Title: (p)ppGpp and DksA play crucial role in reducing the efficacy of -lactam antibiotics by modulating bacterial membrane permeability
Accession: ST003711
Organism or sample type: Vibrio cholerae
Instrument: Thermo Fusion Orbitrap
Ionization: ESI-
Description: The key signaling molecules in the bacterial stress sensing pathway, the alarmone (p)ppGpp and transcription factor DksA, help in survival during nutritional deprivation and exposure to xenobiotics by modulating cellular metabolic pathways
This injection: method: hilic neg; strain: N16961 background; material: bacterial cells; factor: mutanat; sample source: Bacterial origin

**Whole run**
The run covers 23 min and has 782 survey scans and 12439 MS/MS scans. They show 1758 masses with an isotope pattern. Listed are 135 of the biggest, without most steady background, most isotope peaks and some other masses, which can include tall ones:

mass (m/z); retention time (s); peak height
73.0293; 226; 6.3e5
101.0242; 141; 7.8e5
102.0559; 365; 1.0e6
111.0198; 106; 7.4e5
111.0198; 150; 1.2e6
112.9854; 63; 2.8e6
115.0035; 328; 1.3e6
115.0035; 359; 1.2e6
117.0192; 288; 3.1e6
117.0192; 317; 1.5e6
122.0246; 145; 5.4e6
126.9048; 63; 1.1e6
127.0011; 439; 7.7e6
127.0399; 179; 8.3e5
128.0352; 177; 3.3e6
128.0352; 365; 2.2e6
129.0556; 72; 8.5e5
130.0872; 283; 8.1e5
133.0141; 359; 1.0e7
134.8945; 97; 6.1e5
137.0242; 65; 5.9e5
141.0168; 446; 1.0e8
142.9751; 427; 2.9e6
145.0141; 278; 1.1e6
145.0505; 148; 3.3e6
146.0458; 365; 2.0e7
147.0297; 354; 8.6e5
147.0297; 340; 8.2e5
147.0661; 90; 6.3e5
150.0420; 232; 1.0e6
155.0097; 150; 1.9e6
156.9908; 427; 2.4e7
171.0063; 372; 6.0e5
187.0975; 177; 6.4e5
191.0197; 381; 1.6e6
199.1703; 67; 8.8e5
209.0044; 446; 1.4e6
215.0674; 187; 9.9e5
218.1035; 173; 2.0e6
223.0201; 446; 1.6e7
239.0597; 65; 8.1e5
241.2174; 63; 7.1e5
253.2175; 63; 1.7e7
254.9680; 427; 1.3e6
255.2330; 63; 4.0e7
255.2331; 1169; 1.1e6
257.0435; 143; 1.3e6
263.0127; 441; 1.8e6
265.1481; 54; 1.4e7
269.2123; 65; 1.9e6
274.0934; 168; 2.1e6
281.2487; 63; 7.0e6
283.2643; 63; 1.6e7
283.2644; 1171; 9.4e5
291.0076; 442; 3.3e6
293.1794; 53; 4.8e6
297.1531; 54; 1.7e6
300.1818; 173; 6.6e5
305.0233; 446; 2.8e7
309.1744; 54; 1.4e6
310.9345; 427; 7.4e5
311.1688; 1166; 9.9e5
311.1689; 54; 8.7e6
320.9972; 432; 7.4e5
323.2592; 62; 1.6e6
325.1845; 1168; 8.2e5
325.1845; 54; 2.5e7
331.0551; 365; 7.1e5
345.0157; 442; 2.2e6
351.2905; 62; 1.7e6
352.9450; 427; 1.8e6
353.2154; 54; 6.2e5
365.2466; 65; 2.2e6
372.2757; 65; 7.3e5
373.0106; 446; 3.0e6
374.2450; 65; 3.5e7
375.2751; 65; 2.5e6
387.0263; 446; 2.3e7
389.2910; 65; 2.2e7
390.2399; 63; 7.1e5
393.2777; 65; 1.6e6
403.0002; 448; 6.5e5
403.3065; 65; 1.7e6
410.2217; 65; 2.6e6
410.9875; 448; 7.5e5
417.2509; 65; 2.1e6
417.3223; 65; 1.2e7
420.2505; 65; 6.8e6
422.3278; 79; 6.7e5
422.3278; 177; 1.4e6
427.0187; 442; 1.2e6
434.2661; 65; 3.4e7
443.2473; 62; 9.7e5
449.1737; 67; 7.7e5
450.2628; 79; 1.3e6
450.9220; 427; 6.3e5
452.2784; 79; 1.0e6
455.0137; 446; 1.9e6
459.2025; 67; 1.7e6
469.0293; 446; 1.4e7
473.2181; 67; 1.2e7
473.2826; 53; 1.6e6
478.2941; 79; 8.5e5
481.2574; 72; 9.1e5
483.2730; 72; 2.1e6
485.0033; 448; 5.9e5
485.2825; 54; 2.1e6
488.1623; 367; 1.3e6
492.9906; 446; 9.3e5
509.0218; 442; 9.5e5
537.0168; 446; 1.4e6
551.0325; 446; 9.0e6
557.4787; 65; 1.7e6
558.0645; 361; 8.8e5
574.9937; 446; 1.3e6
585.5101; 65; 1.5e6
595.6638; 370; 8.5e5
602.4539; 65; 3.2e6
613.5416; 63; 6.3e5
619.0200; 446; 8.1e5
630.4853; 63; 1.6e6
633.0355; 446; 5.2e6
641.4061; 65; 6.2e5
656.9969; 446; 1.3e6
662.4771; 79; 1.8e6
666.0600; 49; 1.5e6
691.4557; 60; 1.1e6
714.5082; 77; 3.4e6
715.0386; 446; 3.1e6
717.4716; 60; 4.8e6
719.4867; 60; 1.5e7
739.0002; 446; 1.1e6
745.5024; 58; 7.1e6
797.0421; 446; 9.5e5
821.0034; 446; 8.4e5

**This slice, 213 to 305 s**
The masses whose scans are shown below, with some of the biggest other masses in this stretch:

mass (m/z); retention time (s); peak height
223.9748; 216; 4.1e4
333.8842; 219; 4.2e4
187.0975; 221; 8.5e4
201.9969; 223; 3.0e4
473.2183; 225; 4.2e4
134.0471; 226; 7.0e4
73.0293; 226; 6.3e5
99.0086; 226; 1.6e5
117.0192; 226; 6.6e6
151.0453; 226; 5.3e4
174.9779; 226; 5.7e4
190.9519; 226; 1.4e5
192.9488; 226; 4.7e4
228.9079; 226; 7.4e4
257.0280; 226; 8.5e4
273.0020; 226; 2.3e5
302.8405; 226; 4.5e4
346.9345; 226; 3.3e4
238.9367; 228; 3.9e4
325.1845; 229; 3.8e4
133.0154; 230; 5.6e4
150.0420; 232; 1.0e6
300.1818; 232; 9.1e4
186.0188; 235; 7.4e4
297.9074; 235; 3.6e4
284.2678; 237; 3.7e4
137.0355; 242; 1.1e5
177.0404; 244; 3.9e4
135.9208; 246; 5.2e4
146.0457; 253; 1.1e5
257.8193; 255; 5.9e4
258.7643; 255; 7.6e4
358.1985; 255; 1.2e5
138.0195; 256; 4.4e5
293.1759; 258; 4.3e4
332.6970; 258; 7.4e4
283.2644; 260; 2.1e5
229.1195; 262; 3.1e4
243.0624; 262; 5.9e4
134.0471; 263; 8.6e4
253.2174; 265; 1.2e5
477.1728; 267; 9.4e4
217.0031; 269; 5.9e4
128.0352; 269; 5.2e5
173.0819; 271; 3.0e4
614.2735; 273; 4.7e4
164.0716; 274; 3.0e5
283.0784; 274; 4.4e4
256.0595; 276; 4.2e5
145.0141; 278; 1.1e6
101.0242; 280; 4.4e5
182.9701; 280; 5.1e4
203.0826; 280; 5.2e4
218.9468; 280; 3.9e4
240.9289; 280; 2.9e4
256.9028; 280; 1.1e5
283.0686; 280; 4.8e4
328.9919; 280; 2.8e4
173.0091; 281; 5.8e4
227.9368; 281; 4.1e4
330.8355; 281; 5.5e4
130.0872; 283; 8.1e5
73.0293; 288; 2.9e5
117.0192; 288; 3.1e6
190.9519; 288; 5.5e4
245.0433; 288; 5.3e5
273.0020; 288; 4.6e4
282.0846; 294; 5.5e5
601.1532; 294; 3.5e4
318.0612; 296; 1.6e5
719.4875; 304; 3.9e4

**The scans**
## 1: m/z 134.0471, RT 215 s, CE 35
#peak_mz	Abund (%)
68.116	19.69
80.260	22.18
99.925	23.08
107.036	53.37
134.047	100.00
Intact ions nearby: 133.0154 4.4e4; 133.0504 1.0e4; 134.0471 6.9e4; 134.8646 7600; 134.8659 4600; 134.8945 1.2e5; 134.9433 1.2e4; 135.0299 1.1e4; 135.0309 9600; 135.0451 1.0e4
C5H4N5-; most likely C5H5N5 as [M-H]-. No structure assigned.

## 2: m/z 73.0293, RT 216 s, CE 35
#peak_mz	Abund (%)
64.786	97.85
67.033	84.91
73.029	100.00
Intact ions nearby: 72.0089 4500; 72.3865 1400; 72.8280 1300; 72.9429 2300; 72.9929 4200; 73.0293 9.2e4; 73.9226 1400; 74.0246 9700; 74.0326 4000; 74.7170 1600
Composition C3H5O2-; not identified further. May be an in-source fragment. Some main peaks are unassigned, so the spectrum may be mixed.

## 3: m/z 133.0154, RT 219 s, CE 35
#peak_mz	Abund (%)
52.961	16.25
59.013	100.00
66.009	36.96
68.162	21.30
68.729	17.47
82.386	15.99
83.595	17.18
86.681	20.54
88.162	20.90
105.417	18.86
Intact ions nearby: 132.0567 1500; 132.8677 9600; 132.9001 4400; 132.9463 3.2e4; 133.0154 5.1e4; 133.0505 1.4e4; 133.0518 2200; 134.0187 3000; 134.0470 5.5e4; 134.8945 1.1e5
Composition C5HN4O-; not identified further. This scan alone may not settle the call. Some main peaks are unassigned, so the spectrum may be mixed. The spectrum may be mixed.

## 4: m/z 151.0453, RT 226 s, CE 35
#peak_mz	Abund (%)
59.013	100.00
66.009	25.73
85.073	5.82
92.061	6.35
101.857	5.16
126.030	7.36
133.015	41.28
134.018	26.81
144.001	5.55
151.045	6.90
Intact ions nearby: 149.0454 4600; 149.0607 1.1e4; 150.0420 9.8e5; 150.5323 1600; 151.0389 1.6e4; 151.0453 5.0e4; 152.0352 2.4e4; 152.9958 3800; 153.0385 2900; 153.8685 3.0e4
Ion formula probably C5H4N5O-. The selected precursor is its M+1 isotope peak.

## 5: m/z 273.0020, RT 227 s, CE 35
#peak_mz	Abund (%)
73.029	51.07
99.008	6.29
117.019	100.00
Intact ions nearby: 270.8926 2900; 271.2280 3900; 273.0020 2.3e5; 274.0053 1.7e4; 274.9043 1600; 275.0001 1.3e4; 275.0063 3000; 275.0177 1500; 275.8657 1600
Formula only (level 4): C6H11O10P, [M-H]-.
Peak assignments:
- 73.029 C3H5O2-
- 99.008 C4H3O3-
- 117.019 C4H5O4-

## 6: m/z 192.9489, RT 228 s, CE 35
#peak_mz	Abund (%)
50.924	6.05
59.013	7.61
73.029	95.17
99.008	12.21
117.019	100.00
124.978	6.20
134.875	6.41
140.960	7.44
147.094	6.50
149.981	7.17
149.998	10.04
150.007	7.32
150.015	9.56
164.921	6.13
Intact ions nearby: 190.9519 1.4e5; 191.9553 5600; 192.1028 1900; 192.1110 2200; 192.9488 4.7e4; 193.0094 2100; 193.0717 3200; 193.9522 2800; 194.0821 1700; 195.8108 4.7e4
Not annotated.

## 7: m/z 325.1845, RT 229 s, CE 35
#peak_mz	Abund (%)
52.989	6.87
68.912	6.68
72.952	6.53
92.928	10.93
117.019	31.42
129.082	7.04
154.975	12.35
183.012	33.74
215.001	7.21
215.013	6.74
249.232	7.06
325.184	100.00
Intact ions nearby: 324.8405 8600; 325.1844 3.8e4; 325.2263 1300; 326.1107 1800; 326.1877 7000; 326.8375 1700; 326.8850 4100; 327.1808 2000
Ion formula probably C18H29O3S-.

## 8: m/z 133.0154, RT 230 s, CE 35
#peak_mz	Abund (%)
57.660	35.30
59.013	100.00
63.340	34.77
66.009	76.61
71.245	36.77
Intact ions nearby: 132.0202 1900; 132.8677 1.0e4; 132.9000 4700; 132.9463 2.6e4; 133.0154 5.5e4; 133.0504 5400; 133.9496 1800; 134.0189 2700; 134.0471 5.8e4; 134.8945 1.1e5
Composition C5HN4O-; not identified further. This scan alone may not settle the call.

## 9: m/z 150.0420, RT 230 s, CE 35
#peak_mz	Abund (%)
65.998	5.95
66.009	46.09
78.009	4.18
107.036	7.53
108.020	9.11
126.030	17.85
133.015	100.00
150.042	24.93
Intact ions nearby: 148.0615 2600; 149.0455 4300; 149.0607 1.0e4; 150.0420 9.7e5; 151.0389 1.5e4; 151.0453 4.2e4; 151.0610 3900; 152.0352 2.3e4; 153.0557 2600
C5H5N5O, seen as [M-H]-. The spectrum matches guanine, c1(N)nc2nc[nH]c2c(=O)[nH]1 (MSI level 2). Compound class: Organoheterocyclic compounds > Imidazopyrimidines.
Peak assignments:
- 78.009 C3N3-
- 107.036 C4H3N4-
- 108.020 C4H2N3O-
- 150.042 C5H4N5O- (precursor)

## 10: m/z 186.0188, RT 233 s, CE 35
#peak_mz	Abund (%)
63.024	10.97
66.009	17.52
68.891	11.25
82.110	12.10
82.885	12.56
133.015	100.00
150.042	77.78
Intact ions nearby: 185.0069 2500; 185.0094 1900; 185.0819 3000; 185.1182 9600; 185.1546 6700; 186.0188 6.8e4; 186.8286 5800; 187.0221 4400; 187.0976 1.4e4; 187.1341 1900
Appears at about the same time as scan 9, and together they fit one molecule, C5H5N5O, as [M-H]- there and [M+Cl]- here. [M+Cl]- of C5H5N5O, probably guanine, Nc1nc(O)c2[nH]cnc2n1. Estimated probability 0.84.
Ranked candidates for C5H5N5O [M+Cl]-:
- guanine, Nc1nc(O)c2[nH]cnc2n1: 0.84
- other: 0.16
Peak assignments:
- 150.042 C5H4N5O-

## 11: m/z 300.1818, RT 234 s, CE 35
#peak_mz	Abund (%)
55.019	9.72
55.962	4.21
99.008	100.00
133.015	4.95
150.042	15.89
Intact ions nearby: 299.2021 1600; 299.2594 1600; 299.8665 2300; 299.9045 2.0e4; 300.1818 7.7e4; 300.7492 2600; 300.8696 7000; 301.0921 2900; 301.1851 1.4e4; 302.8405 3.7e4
Ion formula probably C15H26NO5-. This scan alone may not settle the call. Estimated probability 0.82.
Peak assignments:
- 55.019 C3H3O-
- 99.008 C4H3O3-
- 133.015 C4H5O5-

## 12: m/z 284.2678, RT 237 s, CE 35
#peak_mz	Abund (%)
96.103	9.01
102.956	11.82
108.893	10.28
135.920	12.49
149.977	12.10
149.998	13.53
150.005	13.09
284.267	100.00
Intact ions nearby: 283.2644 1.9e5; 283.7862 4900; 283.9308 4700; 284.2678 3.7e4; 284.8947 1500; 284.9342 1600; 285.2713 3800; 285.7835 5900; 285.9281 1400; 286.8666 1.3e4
Ion formula probably C18H35O2-. The selected precursor is its M+1 isotope peak.

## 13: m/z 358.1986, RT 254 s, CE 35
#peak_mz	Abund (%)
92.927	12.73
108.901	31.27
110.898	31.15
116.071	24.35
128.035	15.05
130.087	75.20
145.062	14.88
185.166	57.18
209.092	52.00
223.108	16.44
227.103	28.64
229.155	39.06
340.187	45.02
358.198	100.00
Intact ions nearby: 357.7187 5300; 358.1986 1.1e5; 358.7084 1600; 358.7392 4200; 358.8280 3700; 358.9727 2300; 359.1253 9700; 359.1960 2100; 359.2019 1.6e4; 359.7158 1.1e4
Composition C16H28N3O6-; not identified further. Estimated probability 1.00. Likely class: Carboxylic acids and derivatives.
Peak assignments:
- 116.071 C5H10NO2-
- 128.035 C5H6NO3-
- 130.087 C6H12NO2-
- 145.062 C5H9N2O3-
- 185.166 C10H21N2O-
- 209.092 C10H13N2O3-
- 223.108 C11H15N2O3-
- 227.103 C10H15N2O4-
- 229.155 C11H21N2O3-
- 340.187 C16H26N3O5-
- 358.198 C16H28N3O6- (precursor)

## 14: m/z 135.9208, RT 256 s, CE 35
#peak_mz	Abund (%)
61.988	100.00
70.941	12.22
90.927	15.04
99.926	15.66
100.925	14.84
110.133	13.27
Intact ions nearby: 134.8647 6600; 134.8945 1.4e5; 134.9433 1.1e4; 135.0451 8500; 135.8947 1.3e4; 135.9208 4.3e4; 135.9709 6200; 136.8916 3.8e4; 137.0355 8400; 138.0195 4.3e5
Likely inorganic or metal-containing ion. Estimated probability 0.80.

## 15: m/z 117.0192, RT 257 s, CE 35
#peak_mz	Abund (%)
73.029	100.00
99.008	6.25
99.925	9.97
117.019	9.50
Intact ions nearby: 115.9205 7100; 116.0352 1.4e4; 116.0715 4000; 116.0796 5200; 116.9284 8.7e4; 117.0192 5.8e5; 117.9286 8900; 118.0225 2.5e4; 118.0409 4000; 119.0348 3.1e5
[M-H]- of C4H6O4, probably Succinic acid, O=C(O)CCC(=O)O. Estimated probability 0.74.
Ranked candidates for C4H6O4 [M-H]-:
- Succinic acid, O=C(O)CCC(=O)O: 0.74
- other: 0.26
Peak assignments:
- 73.029 C3H5O2-
- 99.008 C4H3O3-
- 117.019 C4H5O4- (precursor)

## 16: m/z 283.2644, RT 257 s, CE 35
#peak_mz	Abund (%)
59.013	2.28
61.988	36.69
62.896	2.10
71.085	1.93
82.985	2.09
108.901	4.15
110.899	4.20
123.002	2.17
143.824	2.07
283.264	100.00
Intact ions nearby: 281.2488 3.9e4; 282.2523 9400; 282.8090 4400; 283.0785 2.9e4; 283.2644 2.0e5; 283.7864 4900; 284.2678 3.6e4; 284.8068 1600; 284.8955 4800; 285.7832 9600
Ion formula probably C18H35O2-.

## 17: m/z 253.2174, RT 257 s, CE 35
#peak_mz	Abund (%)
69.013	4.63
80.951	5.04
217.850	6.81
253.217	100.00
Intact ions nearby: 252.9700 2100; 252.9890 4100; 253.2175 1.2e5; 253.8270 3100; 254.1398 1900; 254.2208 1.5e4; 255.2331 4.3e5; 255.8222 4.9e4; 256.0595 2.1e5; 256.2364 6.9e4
Ion formula probably C16H29O2-.

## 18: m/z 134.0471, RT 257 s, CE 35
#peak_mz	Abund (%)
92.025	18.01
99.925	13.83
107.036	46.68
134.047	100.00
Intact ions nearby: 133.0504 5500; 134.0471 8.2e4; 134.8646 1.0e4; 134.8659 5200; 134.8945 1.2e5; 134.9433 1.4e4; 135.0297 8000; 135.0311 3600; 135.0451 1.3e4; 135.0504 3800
[M-H]- of C5H5N5, probably Adenine, Nc1nc[nH]c2ncnc1-2. Estimated probability 0.75.
Ranked candidates for C5H5N5 [M-H]-:
- Adenine, Nc1nc[nH]c2ncnc1-2: 0.75
- other: 0.25
Peak assignments:
- 92.025 C4H2N3-
- 107.036 C4H3N4-
- 134.047 C5H4N5- (precursor)

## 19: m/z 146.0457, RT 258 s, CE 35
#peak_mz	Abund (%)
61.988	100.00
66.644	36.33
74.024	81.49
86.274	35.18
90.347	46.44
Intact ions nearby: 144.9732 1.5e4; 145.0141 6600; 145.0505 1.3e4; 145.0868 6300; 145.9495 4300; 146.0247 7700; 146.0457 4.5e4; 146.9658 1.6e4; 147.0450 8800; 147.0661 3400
Composition C5H8NO4-; not identified further. Estimated probability 0.97. Likely class: Carboxylic acids and derivatives. This scan alone may not settle the call.
Peak assignments:
- 74.024 C2H4NO2-

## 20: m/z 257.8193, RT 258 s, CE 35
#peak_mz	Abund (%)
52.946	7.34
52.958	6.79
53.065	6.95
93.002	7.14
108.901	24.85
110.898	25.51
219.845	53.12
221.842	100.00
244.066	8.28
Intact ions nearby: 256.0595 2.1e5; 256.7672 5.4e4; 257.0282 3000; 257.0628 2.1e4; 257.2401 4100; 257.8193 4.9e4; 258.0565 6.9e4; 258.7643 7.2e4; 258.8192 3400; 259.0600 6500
Likely inorganic or metal-containing ion. Estimated probability 0.80. The spectrum may be mixed.

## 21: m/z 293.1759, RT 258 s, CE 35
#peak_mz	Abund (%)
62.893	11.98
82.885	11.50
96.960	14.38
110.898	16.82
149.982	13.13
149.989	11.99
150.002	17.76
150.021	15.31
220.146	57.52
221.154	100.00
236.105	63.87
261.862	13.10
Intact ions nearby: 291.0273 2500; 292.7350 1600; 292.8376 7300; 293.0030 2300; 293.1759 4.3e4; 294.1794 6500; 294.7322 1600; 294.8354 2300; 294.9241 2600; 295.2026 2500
Composition C17H25O4-; not identified further. This scan alone may not settle the call. Estimated probability 0.97.
Peak assignments:
- 220.146 C14H20O2-•
- 221.154 C14H21O2-
- 236.105 C13H16O4-•

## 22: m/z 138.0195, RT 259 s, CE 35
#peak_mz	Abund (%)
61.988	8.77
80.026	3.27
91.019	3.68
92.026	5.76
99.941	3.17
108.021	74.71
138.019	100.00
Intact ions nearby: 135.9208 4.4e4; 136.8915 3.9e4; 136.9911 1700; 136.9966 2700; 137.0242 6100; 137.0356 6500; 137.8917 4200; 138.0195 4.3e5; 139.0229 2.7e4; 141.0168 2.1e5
Composition C6H4NO3-; not identified further.

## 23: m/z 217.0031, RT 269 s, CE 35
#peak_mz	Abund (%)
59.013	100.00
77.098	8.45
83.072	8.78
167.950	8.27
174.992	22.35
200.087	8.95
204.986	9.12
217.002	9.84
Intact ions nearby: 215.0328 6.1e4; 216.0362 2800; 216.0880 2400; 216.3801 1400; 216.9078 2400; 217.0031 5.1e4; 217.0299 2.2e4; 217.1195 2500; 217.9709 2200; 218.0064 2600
Neutral losses: C2H2O to 174.992. Tentative formulas, best first: C4H11O6P2- 0.12.

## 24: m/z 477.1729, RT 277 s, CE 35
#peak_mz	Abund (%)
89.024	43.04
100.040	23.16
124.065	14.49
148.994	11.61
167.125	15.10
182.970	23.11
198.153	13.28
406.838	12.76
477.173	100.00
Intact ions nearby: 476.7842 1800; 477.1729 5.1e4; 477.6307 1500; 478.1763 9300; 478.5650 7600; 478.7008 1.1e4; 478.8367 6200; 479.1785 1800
Tentatively (NAG)(anNAM)-None, CC(=O)NC1C(OC2C3COC(O3)C(NC(C)=O)C2OC(C)C(=O)O)OC(CO)C(O)C1O (C19H30N2O12, [M-H]-).

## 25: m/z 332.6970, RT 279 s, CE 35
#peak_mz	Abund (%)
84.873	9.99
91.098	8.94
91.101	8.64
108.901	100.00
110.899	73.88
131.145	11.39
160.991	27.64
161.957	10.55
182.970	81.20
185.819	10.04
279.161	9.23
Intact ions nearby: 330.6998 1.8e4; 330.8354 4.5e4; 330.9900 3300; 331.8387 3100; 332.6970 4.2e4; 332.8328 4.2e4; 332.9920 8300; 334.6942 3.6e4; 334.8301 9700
Likely inorganic or metal-containing ion. This scan alone may not settle the call. Estimated probability 0.78. The spectrum may be mixed.

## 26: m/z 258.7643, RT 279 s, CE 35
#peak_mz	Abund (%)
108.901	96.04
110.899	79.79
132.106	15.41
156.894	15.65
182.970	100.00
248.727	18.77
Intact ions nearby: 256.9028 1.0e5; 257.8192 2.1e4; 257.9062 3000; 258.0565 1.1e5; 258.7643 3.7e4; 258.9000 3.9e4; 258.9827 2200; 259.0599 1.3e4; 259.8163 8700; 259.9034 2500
Likely inorganic or metal-containing ion. This scan alone may not settle the call. Estimated probability 0.78. The spectrum may be mixed.

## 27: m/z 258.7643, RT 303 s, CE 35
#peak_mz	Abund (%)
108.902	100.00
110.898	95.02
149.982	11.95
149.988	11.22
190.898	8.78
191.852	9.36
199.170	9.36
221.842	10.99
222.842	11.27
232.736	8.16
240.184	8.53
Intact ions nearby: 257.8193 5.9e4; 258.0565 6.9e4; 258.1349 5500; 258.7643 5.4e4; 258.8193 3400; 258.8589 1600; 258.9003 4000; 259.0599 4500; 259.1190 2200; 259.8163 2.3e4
Likely inorganic or metal-containing ion. Estimated probability 0.80. The spectrum may be mixed.

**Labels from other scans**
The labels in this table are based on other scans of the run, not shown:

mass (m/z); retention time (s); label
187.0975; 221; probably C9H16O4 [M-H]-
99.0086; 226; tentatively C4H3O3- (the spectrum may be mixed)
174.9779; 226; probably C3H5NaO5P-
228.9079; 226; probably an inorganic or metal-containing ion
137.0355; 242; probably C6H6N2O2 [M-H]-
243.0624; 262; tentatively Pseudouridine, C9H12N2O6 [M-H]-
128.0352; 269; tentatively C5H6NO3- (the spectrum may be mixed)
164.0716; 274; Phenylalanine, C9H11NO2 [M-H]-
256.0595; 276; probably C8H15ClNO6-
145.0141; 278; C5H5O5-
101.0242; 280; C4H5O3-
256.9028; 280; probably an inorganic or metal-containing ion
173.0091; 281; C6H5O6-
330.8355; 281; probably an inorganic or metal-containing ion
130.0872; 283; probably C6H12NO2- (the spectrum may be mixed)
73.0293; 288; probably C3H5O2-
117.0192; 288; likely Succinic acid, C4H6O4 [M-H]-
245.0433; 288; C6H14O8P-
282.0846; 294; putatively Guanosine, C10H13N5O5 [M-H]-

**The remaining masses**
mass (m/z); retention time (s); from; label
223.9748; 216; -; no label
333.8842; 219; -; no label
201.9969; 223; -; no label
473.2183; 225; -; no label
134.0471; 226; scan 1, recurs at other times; probably C5H5N5 [M-H]- (perhaps background, or a peak's tail)
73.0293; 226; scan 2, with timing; C3H5O2-, probably an in-source fragment of the molecule that gives 117.0192 (likely Succinic acid)
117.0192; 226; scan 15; likely Succinic acid, C4H6O4 [M-H]-
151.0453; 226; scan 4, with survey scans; probably an isotope peak of 150.0420
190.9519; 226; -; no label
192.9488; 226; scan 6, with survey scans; probably an isotope peak of 190.9519
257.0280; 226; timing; probably [2M+Na-2H]- of the molecule that gives 117.0192 (likely Succinic acid)
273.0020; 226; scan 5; probably C6H11O10P [M-H]-
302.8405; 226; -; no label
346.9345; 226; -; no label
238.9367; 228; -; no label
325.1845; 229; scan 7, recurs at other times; tentatively C18H29O3S- (perhaps background, or a peak's tail)
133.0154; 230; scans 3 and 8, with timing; C5HN4O-, probably an in-source fragment of the molecule that gives 150.0420 (putatively guanine)
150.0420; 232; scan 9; putatively guanine, C5H5N5O [M-H]-
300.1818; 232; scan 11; tentatively C15H26NO5-
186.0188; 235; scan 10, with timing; probably [M+Cl]- of the molecule that gives 150.0420 (putatively guanine)
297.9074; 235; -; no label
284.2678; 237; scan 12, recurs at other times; perhaps an isotope peak of C18H35O2- (perhaps background, or a peak's tail)
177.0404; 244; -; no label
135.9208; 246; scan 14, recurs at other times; probably an inorganic or metal-containing ion (perhaps background, or a peak's tail)
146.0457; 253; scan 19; probably C5H8NO4-
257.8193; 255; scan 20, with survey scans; probably an isotope peak of 255.8222
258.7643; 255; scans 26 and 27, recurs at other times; probably an inorganic or metal-containing ion (perhaps background, or a peak's tail)
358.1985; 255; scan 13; C16H28N3O6-
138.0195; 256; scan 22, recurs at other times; probably C6H4NO3- (perhaps background, or a peak's tail)
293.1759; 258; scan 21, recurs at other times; probably C17H25O4- (perhaps background, or a peak's tail)
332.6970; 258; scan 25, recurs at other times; probably an inorganic or metal-containing ion (perhaps background, or a peak's tail)
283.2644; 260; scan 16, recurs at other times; tentatively C18H35O2- (perhaps background, or a peak's tail)
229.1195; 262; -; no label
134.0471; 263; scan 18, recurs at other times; likely Adenine, C5H5N5 [M-H]- (perhaps background, or a peak's tail)
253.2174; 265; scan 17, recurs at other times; tentatively C16H29O2- (perhaps background, or a peak's tail)
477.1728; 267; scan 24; tentatively (NAG)(anNAM)-None, C19H30N2O12 [M-H]-
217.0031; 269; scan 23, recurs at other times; no label (perhaps background, or a peak's tail)
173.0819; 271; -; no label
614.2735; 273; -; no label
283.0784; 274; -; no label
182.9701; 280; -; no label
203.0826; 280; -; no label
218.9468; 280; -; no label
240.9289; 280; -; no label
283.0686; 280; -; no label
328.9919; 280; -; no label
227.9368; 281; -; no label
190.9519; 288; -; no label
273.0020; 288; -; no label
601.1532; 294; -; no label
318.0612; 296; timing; probably [M+Cl]- of the molecule that gives 282.0846 (putatively Guanosine)
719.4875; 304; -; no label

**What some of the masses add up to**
- At 226 s, 3 masses probably come from one molecule, likely Succinic acid (C4H6O4): 117.0192 [M-H]-, 257.0280 [2M+Na-2H]- and 73.0293 fragment.
- At 232 s, 3 masses probably come from one molecule, putatively guanine (C5H5N5O): 150.0420 [M-H]-, 186.0188 [M+Cl]- and 133.0154 fragment.
- At 294 s, 2 masses probably come from one molecule, putatively Guanosine (C10H13N5O5): 282.0846 [M-H]- and 318.0612 [M+Cl]-.